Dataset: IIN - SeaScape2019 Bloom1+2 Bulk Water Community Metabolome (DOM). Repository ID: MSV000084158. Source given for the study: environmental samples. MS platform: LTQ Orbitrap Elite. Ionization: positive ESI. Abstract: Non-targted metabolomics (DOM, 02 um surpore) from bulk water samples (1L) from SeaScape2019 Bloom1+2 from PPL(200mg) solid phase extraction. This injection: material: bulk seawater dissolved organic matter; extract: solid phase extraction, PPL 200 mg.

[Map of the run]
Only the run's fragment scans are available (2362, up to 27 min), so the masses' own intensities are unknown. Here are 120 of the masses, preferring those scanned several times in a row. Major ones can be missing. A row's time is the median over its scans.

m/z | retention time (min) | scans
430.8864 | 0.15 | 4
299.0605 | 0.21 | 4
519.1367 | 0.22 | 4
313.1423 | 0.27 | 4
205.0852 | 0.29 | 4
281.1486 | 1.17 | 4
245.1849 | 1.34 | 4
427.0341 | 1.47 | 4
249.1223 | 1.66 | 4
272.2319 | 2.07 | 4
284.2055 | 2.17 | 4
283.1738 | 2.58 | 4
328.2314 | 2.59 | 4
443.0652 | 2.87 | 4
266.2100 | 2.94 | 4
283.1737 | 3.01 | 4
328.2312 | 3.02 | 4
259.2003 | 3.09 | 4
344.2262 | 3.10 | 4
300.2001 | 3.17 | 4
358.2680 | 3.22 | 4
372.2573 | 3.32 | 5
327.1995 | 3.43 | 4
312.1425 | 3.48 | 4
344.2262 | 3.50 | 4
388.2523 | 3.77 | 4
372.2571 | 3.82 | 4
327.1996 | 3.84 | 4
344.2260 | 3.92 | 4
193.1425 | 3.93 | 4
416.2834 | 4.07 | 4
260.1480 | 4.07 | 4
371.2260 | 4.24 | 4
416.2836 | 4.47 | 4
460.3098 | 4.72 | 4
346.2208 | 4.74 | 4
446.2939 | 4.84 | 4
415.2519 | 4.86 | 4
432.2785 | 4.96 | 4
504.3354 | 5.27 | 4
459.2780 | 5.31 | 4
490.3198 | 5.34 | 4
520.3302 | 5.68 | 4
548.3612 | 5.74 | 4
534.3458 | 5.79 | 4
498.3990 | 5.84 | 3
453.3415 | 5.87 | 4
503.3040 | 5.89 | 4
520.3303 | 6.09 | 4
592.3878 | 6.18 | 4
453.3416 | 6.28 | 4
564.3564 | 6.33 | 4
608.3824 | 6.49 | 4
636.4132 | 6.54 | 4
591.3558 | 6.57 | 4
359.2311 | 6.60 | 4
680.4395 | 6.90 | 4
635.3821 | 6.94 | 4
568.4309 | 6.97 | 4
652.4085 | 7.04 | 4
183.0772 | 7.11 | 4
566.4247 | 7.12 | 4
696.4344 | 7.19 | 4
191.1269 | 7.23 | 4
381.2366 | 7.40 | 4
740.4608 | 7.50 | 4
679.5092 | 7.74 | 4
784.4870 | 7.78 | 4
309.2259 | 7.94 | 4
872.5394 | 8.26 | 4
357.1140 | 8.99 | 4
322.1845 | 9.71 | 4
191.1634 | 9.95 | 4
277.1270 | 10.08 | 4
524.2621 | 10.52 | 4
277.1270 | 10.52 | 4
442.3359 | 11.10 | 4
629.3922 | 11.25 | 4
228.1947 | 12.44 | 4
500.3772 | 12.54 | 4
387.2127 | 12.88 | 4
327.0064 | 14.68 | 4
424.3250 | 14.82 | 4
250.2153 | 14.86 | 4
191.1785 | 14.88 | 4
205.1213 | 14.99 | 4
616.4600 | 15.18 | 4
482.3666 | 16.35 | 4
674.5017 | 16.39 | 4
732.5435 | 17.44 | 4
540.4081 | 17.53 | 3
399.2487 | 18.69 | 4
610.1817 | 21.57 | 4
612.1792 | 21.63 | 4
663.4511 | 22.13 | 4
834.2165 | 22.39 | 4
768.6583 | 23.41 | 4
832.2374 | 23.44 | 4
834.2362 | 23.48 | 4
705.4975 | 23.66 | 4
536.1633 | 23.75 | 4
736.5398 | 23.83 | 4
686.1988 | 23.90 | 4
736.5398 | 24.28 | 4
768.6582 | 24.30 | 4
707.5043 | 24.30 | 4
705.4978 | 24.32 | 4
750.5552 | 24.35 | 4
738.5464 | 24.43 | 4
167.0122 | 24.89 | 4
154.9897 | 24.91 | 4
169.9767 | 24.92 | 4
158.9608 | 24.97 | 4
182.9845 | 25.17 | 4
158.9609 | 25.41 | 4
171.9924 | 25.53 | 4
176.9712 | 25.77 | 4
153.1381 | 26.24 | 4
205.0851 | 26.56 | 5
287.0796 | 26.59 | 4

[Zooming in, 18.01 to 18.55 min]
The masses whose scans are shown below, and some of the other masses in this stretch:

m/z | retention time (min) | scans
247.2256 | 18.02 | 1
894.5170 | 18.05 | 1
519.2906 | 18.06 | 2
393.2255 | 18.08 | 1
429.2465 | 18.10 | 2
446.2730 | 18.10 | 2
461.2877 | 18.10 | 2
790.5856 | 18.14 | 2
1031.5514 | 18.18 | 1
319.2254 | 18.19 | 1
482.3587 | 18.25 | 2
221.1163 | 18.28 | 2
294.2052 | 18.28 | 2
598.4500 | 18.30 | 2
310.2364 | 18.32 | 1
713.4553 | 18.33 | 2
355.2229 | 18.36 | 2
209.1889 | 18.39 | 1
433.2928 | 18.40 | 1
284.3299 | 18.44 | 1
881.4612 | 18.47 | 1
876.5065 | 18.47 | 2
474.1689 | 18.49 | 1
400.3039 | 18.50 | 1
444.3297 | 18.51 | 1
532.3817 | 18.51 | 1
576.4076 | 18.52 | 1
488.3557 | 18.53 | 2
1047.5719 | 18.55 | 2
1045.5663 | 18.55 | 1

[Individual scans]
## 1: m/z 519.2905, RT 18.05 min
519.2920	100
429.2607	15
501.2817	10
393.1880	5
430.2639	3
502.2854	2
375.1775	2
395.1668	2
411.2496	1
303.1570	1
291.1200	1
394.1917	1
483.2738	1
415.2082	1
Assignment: C27H44NaO8+; most likely C27H44O8 as [M+Na]+. No structure assigned. Confidence 0.99.
Assigned peaks: 291.1200 C14H20NaO5+; 303.1570 C16H24NaO4+; 375.1775 C19H28NaO6+; 393.1880 C19H30NaO7+; 395.1668 C18H28NaO8+; 411.2496 C24H36NaO4+; 429.2607 C24H38NaO5+; 501.2817 C27H42NaO7+; 519.2920 precursor

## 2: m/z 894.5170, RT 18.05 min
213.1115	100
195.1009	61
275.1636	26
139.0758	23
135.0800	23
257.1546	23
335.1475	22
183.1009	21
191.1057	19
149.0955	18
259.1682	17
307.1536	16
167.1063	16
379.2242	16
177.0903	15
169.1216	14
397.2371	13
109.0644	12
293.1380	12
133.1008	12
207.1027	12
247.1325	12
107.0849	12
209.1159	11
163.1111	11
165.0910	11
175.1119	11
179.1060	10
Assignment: Ion formula C47H76NO15+; adduct and structure open. Confidence 1.00.
Assigned peaks: 107.0849 C8H11+; 109.0644 C7H9O+; 133.1008 C10H13+; 135.0800 C9H11O+; 139.0758 C8H11O2+; 149.0955 C10H13O+; 163.1111 C11H15O+; 165.0910 C10H13O2+; 167.1063 C10H15O2+; 169.1216 C10H17O2+; 175.1119 C12H15O+; 177.0903 C11H13O2+; 179.1060 C11H15O2+; 183.1009 C10H15O3+; 191.1057 C12H15O2+; 195.1009 C11H15O3+; 209.1159 C12H17O3+; 213.1115 C11H17O4+; 247.1325 C15H19O3+; 259.1682 C17H23O2+; 275.1636 C17H23O3+; 293.1380 C16H21O5+; 307.1536 C17H23O5+; 335.1475 C18H23O6+; 397.2371 C25H33O4+

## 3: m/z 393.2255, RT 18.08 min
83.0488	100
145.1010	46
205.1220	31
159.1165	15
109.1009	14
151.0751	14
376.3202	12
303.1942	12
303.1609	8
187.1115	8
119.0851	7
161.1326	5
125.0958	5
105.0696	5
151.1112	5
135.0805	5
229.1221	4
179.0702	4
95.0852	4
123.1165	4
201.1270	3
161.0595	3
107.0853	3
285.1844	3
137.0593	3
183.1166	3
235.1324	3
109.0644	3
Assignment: C22H33O6+; most likely C22H32O6 as [M+H]+. No structure assigned. Confidence 0.77.
Assigned peaks: 83.0488 C5H7O+; 95.0852 C7H11+; 105.0696 C8H9+; 109.1009 C8H13+; 119.0851 C9H11+; 125.0958 C8H13O+; 135.0805 C9H11O+; 145.1010 C11H13+; 151.0751 C9H11O2+; 151.1112 C10H15O+; 159.1165 C12H15+; 161.1326 C12H17+; 179.0702 C10H11O3+; 187.1115 C13H15O+; 205.1220 C13H17O2+; 229.1221 C15H17O2+; 303.1942 C19H27O3+

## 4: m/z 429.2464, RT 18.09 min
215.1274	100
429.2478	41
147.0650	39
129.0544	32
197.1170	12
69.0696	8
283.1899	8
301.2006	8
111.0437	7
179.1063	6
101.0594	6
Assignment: Ion formula C22H37O8+; adduct and structure open. Confidence 0.99.
Assigned peaks: 69.0696 C5H9+; 101.0594 C5H9O2+; 111.0437 C6H7O2+; 129.0544 C6H9O3+; 147.0650 C6H11O4+; 179.1063 C11H15O2+; 197.1170 C11H17O3+; 215.1274 C11H19O4+; 283.1899 C16H27O4+; 301.2006 C16H29O5+; 429.2478 precursor

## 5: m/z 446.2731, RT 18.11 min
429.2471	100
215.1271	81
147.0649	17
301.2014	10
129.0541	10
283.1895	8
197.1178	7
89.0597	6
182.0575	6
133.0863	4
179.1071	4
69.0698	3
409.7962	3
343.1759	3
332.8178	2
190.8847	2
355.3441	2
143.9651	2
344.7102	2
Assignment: Ion formula C22H40NO8+; adduct and structure open. Confidence 1.00.
Assigned peaks: 89.0597 C4H9O2+; 129.0541 C6H9O3+; 147.0649 C6H11O4+; 197.1178 C11H17O3+; 215.1271 C11H19O4+; 283.1895 C16H27O4+; 429.2471 C22H37O8+

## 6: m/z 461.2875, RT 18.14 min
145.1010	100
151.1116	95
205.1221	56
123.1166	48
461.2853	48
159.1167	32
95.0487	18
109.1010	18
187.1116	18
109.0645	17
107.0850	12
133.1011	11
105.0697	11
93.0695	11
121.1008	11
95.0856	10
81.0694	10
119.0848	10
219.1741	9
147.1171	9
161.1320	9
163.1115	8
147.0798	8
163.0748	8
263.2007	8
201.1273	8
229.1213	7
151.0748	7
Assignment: Ion formula C27H41O6+; adduct and structure open. Confidence 0.98.
Assigned peaks: 81.0694 C6H9+; 93.0695 C7H9+; 95.0487 C6H7O+; 95.0856 C7H11+; 105.0697 C8H9+; 107.0850 C8H11+; 109.0645 C7H9O+; 109.1010 C8H13+; 119.0848 C9H11+; 121.1008 C9H13+; 123.1166 C9H15+; 133.1011 C10H13+; 145.1010 C11H13+; 147.0798 C10H11O+; 147.1171 C11H15+; 151.0748 C9H11O2+; 151.1116 C10H15O+; 159.1167 C12H15+; 161.1320 C12H17+; 163.0748 C10H11O2+; 163.1115 C11H15O+; 187.1116 C13H15O+; 201.1273 C14H17O+; 205.1221 C13H17O2+; 219.1741 C15H23O+; 229.1213 C15H17O2+; 263.2007 C17H27O2+; 461.2853 precursor

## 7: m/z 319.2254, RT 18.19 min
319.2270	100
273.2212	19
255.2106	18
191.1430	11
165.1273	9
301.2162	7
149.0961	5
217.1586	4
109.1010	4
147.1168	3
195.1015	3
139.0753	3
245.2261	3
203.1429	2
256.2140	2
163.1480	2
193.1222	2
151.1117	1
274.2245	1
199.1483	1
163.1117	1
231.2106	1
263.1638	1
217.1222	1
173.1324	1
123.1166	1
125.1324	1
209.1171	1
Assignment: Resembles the [M+H-H2O]+ spectrum of 7-hydroxy-1,4a-dimethyl-9-oxo-7-propan-2-yl-2,3,4,4b,5,6,10,10a-octahydrophenanthrene-1-carboxylic acid (CC(C)C1(O)C=C2C(=O)CC3C(C)(C(=O)O)CCCC3(C)C2CC1, m/z 317.2111); the precursor differs by +H2. Ion formula C20H31O3+. Most simply two more hydrogens (a reduced form), position undetermined. The link is tentative.
Assigned peaks: 109.1010 C8H13+; 123.1166 C9H15+; 125.1324 C9H17+; 139.0753 C8H11O2+; 147.1168 C11H15+; 149.0961 C10H13O+; 151.1117 C10H15O+; 163.1117 C11H15O+; 163.1480 C12H19+; 165.1273 C11H17O+; 173.1324 C13H17+; 191.1430 C13H19O+; 199.1483 C15H19+; 203.1429 C14H19O+; 217.1586 C15H21O+; 231.2106 C17H27+; 245.2261 C18H29+; 255.2106 C19H27+; 263.1638 C16H23O3+; 273.2212 C19H29O+; 301.2162 C20H29O2+; 319.2270 precursor

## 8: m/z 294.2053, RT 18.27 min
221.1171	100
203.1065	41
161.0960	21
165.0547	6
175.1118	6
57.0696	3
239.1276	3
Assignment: Ion formula C17H28NO3+; adduct and structure open. Confidence 1.00.
Assigned peaks: 161.0960 C11H13O+; 165.0547 C9H9O3+; 175.1118 C12H15O+; 221.1171 C13H17O3+

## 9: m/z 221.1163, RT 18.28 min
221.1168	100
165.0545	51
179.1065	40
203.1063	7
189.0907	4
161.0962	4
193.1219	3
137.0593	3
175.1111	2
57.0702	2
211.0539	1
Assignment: Ion formula C13H17O3+; adduct and structure open. Confidence 1.00.
Assigned peaks: 137.0593 C8H9O2+; 161.0962 C11H13O+; 165.0545 C9H9O3+; 175.1111 C12H15O+; 179.1065 C11H15O2+; 189.0907 C12H13O2+; 193.1219 C12H17O2+; 203.1063 C13H15O2+; 221.1168 precursor

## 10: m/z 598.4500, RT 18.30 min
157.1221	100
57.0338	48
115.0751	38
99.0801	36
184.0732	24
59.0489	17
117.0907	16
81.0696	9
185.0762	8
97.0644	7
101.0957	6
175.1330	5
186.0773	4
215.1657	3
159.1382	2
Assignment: C30H64NO10+; most likely C30H60O10 as [M+NH4]+. No structure assigned. Confidence 0.92. Class: Organooxygen compounds.
Assigned peaks: 57.0338 C3H5O+; 59.0489 C3H7O+; 81.0696 C6H9+; 97.0644 C6H9O+; 99.0801 C6H11O+; 101.0957 C6H13O+; 115.0751 C6H11O2+; 117.0907 C6H13O2+; 157.1221 C9H17O2+; 175.1330 C9H19O3+
Possible structures for C30H60O10 [M+NH4]+ (probability): C=CCOCC(C)OCC(C)OCC(C)OCC(C)OCC(C)OCC(C)OCC(C)OCC(C)OCC(C)O (in silico) 18%; C=CCOC(C)COC(C)COC(C)COC(C)COC(C)COC(C)COC(C)COC(C)COC(C)CO (in silico) 5%; something else 77%

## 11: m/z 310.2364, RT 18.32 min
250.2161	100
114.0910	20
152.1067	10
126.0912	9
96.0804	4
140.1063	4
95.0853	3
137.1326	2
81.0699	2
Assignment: Ion formula C18H32NO3+; adduct and structure open. Confidence 0.99.
Assigned peaks: 96.0804 C6H10N+; 114.0910 C6H12NO+; 126.0912 C7H12NO+; 152.1067 C9H14NO+; 250.2161 C16H28NO+

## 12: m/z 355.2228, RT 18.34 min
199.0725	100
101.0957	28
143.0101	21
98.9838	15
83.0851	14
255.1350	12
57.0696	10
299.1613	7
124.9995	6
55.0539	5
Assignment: C16H36O6P+; most likely C16H35O6P as [M+H]+. No structure assigned. Confidence 0.99.
Assigned peaks: 55.0539 C4H7+; 57.0696 C4H9+; 83.0851 C6H11+; 98.9838 H4O4P+; 101.0957 C6H13O+; 124.9995 C2H6O4P+; 143.0101 C2H8O5P+; 199.0725 C6H16O5P+; 255.1350 C10H24O5P+; 299.1613 C12H28O6P+
Possible structures for C16H35O6P [M+H]+ (probability): CCCCOCCOP(=O)(OCCCC)OCCOCCCC (in silico) 22%; something else 78%

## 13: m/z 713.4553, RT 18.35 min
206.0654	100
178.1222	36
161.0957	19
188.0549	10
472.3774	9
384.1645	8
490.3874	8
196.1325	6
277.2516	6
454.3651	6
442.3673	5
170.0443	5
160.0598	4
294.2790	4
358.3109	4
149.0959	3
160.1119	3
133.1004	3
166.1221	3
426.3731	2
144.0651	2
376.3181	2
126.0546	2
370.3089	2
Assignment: Ion formula probably C37H65N2O11+. Confidence 0.79.
Assigned peaks: 160.0598 C6H10NO4+; 161.0957 C11H13O+; 170.0443 C7H8NO4+; 178.1222 C11H16NO+; 188.0549 C7H10NO5+; 196.1325 C11H18NO2+; 206.0654 C7H12NO6+; 277.2516 C19H33O+; 294.2790 C19H36NO+; 384.1645 C18H26NO8+; 442.3673 C29H48NO2+; 472.3774 C30H50NO3+; 490.3874 C30H52NO4+

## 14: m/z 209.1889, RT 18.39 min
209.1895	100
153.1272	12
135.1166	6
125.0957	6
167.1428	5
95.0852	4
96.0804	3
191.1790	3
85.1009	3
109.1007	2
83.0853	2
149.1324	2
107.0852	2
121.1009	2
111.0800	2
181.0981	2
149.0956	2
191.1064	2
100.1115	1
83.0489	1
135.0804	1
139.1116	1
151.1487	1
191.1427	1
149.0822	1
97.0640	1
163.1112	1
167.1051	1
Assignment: Ion formula C14H25O+; adduct and structure open. Confidence 1.00.
Assigned peaks: 83.0489 C5H7O+; 83.0853 C6H11+; 85.1009 C6H13+; 95.0852 C7H11+; 97.0640 C6H9O+; 107.0852 C8H11+; 109.1007 C8H13+; 111.0800 C7H11O+; 121.1009 C9H13+; 125.0957 C8H13O+; 135.1166 C10H15+; 139.1116 C9H15O+; 149.1324 C11H17+; 151.1487 C11H19+; 153.1272 C10H17O+; 167.1428 C11H19O+; 191.1790 C14H23+; 209.1895 precursor

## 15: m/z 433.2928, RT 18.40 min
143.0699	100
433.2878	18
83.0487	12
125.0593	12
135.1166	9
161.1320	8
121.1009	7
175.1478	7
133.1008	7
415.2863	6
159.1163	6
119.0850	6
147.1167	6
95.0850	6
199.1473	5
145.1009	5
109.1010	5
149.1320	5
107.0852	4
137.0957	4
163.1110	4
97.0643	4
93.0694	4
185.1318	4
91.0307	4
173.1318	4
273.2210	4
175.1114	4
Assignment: Ion formula C26H41O5+; adduct and structure open. Confidence 1.00.
Assigned peaks: 83.0487 C5H7O+; 93.0694 C7H9+; 95.0850 C7H11+; 97.0643 C6H9O+; 107.0852 C8H11+; 109.1010 C8H13+; 119.0850 C9H11+; 121.1009 C9H13+; 125.0593 C7H9O2+; 133.1008 C10H13+; 135.1166 C10H15+; 137.0957 C9H13O+; 143.0699 C7H11O3+; 145.1009 C11H13+; 147.1167 C11H15+; 149.1320 C11H17+; 159.1163 C12H15+; 161.1320 C12H17+; 163.1110 C11H15O+; 175.1478 C13H19+; 199.1473 C15H19+

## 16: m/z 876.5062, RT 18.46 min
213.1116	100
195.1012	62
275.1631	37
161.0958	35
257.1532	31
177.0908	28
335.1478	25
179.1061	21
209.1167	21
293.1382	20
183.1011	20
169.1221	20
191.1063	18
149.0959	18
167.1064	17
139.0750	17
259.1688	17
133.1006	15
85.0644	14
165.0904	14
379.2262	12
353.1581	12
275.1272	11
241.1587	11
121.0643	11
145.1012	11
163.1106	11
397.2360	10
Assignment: C47H70O14, [M+NH4]+: pectenotoxin 2 or an isomer (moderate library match). CC1=CC(C)CC2(C)CCC(O2)C23CCC(C)(CC(O2)C2OC(C)(CC2=O)C(O)C2CCC4(CCCC(O4)C(C)C(=O)OC4CC(C5(O)OCCC(C)C5O)OC4C=C1)O2)O3.
Assigned peaks: 85.0644 C5H9O+; 133.1006 C10H13+; 139.0750 C8H11O2+; 149.0959 C10H13O+; 161.0958 C11H13O+; 163.1106 C11H15O+; 165.0904 C10H13O2+; 167.1064 C10H15O2+; 169.1221 C10H17O2+; 177.0908 C11H13O2+; 179.1061 C11H15O2+; 183.1011 C10H15O3+; 191.1063 C12H15O2+; 195.1012 C11H15O3+; 209.1167 C12H17O3+; 213.1116 C11H17O4+; 241.1587 C17H21O+; 257.1532 C17H21O2+; 259.1688 C17H23O2+; 275.1272 C16H19O4+; 275.1631 C17H23O3+; 293.1382 C16H21O5+; 335.1478 C18H23O6+; 353.1581 C18H25O7+; 379.2262 C25H31O3+; 397.2360 C25H33O4+

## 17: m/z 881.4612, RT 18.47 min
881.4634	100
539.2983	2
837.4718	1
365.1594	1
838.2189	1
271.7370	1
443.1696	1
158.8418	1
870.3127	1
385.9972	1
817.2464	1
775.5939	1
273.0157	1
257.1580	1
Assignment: Appears at about the same time as scan 16, and the two masses fit one molecule, C47H70O14, as [M+NH4]+ there and [M+Na]+ here. The ion is then C47H70NaO14+.
Assigned peaks: 365.1594 C19H25O7+; 443.1696 C24H27O8+; 837.4718 C46H70NaO12+; 881.4634 precursor
Possible structures for C47H70O14 [M+Na]+ (probability): pectenotoxin 2, CC1=CC(C)CC2(C)CCC(O2)C23CCC(C)(CC(O2)C2OC(C)(CC2=O)C(O)C2CCC4(CCCC(O4)C(C)C(=O)OC4CC(C5(O)OCCC(C)C5O)OC4C=C1)O2)O3 11%; CC1=CC(C)CC2(C)CCC(O2)C23CCC(C)(CC(O2)C2OC(C)(CC2=O)C2OC4(CCCC(O4)C(C)C(=O)OC4C(C=C1)OC(C1(O)CC(C)CCO1)C4O)CCC2O)O3 4%; something else 85%

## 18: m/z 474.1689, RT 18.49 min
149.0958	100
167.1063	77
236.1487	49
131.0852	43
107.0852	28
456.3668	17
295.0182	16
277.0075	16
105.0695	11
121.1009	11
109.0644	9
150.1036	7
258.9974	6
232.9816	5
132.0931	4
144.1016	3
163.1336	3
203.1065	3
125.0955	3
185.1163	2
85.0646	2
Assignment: Fragments with one fitting formula: 167.1063 C10H15O2+, 149.0958 C10H13O+, 131.0852 C10H11+, 121.1009 C9H13+, 109.0644 C7H9O+, 107.0852 C8H11+, 105.0695 C8H9+. No confident formula. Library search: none.

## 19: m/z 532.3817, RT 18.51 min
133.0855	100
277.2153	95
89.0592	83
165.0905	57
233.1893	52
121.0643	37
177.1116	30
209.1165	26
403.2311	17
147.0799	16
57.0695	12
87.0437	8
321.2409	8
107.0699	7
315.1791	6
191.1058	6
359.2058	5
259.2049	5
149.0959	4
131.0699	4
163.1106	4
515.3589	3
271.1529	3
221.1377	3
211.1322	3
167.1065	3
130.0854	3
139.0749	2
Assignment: Ion formula C28H54NO8+; adduct and structure open. Confidence 1.00.
Assigned peaks: 57.0695 C4H9+; 87.0437 C4H7O2+; 107.0699 C4H11O3+; 121.0643 C8H9O+; 147.0799 C10H11O+; 149.0959 C10H13O+; 165.0905 C10H13O2+; 191.1058 C12H15O2+; 209.1165 C12H17O3+; 233.1893 C16H25O+; 259.2049 C18H27O+; 277.2153 C18H29O2+; 315.1791 C16H27O6+; 359.2058 C18H31O7+; 403.2311 C20H35O8+

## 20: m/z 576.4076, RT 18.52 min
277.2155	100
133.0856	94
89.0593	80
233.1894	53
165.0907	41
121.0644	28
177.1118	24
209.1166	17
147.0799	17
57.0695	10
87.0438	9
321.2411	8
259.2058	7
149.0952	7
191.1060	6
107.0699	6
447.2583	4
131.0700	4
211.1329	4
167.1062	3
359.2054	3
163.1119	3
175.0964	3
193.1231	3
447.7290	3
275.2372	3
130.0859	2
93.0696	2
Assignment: Tentatively Anapoe-X-114, CC(C)(C)CC(C)(C)c1ccc(OCCOCCOCCOCCOCCOCCOCCOCCO)cc1 (C30H54O9, [M+NH4]+). Confidence 0.52.
Assigned peaks: 57.0695 C4H9+; 87.0438 C4H7O2+; 89.0593 C4H9O2+; 107.0699 C4H11O3+; 121.0644 C8H9O+; 133.0856 C6H13O3+; 147.0799 C10H11O+; 149.0952 C10H13O+; 165.0907 C10H13O2+; 177.1118 C8H17O4+; 191.1060 C12H15O2+; 209.1166 C12H17O3+; 233.1894 C16H25O+; 259.2058 C18H27O+; 277.2155 C18H29O2+; 447.2583 C22H39O9+
Possible structures for C30H54O9 [M+NH4]+ (probability): Anapoe-X-114, CC(C)(C)CC(C)(C)c1ccc(OCCOCCOCCOCCOCCOCCOCCOCCO)cc1 52%; CCCCCCCCc1ccc(OCCOCCOCCOCCOCCOCCOCCOCCO)cc1 11%; something else 37%

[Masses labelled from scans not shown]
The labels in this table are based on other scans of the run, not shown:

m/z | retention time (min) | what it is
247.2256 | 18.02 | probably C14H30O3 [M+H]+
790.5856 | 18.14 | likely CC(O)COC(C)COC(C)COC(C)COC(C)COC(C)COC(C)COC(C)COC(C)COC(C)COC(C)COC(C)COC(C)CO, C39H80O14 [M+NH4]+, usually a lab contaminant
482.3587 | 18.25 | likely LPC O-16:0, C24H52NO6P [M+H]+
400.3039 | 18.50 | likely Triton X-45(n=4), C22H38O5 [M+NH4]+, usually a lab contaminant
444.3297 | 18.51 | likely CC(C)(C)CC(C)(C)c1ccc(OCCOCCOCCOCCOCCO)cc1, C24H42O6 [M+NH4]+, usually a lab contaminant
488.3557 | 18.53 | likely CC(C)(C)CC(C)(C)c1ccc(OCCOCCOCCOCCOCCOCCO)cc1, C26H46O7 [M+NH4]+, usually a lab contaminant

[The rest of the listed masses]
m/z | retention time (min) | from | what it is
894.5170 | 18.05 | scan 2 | C47H76NO15+
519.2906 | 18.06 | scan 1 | probably C27H44O8 [M+Na]+
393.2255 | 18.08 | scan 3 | probably C22H32O6 [M+H]+
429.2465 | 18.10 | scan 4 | C22H37O8+
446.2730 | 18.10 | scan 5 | C22H40NO8+
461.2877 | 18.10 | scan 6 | C27H41O6+
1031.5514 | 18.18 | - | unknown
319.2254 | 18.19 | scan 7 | C20H31O3+
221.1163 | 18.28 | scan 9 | C13H17O3+
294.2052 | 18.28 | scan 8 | C17H28NO3+
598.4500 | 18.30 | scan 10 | probably C30H60O10 [M+NH4]+
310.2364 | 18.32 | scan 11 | C18H32NO3+
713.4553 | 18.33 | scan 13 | tentatively C37H65N2O11+
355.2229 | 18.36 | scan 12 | probably C16H35O6P [M+H]+
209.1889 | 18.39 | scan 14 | C14H25O+
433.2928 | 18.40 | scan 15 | C26H41O5+
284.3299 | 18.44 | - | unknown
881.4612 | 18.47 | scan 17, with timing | probably [M+Na]+ of the molecule that gives 876.5065 (tentatively pectenotoxin 2 or an isomer)
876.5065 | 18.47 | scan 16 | tentatively pectenotoxin 2 or an isomer, C47H70O14 [M+NH4]+
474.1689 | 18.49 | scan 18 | unknown
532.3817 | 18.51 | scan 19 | C28H54NO8+, in a PEG-type series, so probably a contaminant
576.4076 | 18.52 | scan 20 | tentatively Anapoe-X-114, C30H54O9 [M+NH4]+, usually a lab contaminant
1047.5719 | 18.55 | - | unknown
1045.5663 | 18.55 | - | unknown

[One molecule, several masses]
- At 18.47 min, 2 masses probably come from one molecule, tentatively pectenotoxin 2 or an isomer (C47H70O14): 876.5065 [M+NH4]+ and 881.4612 [M+Na]+.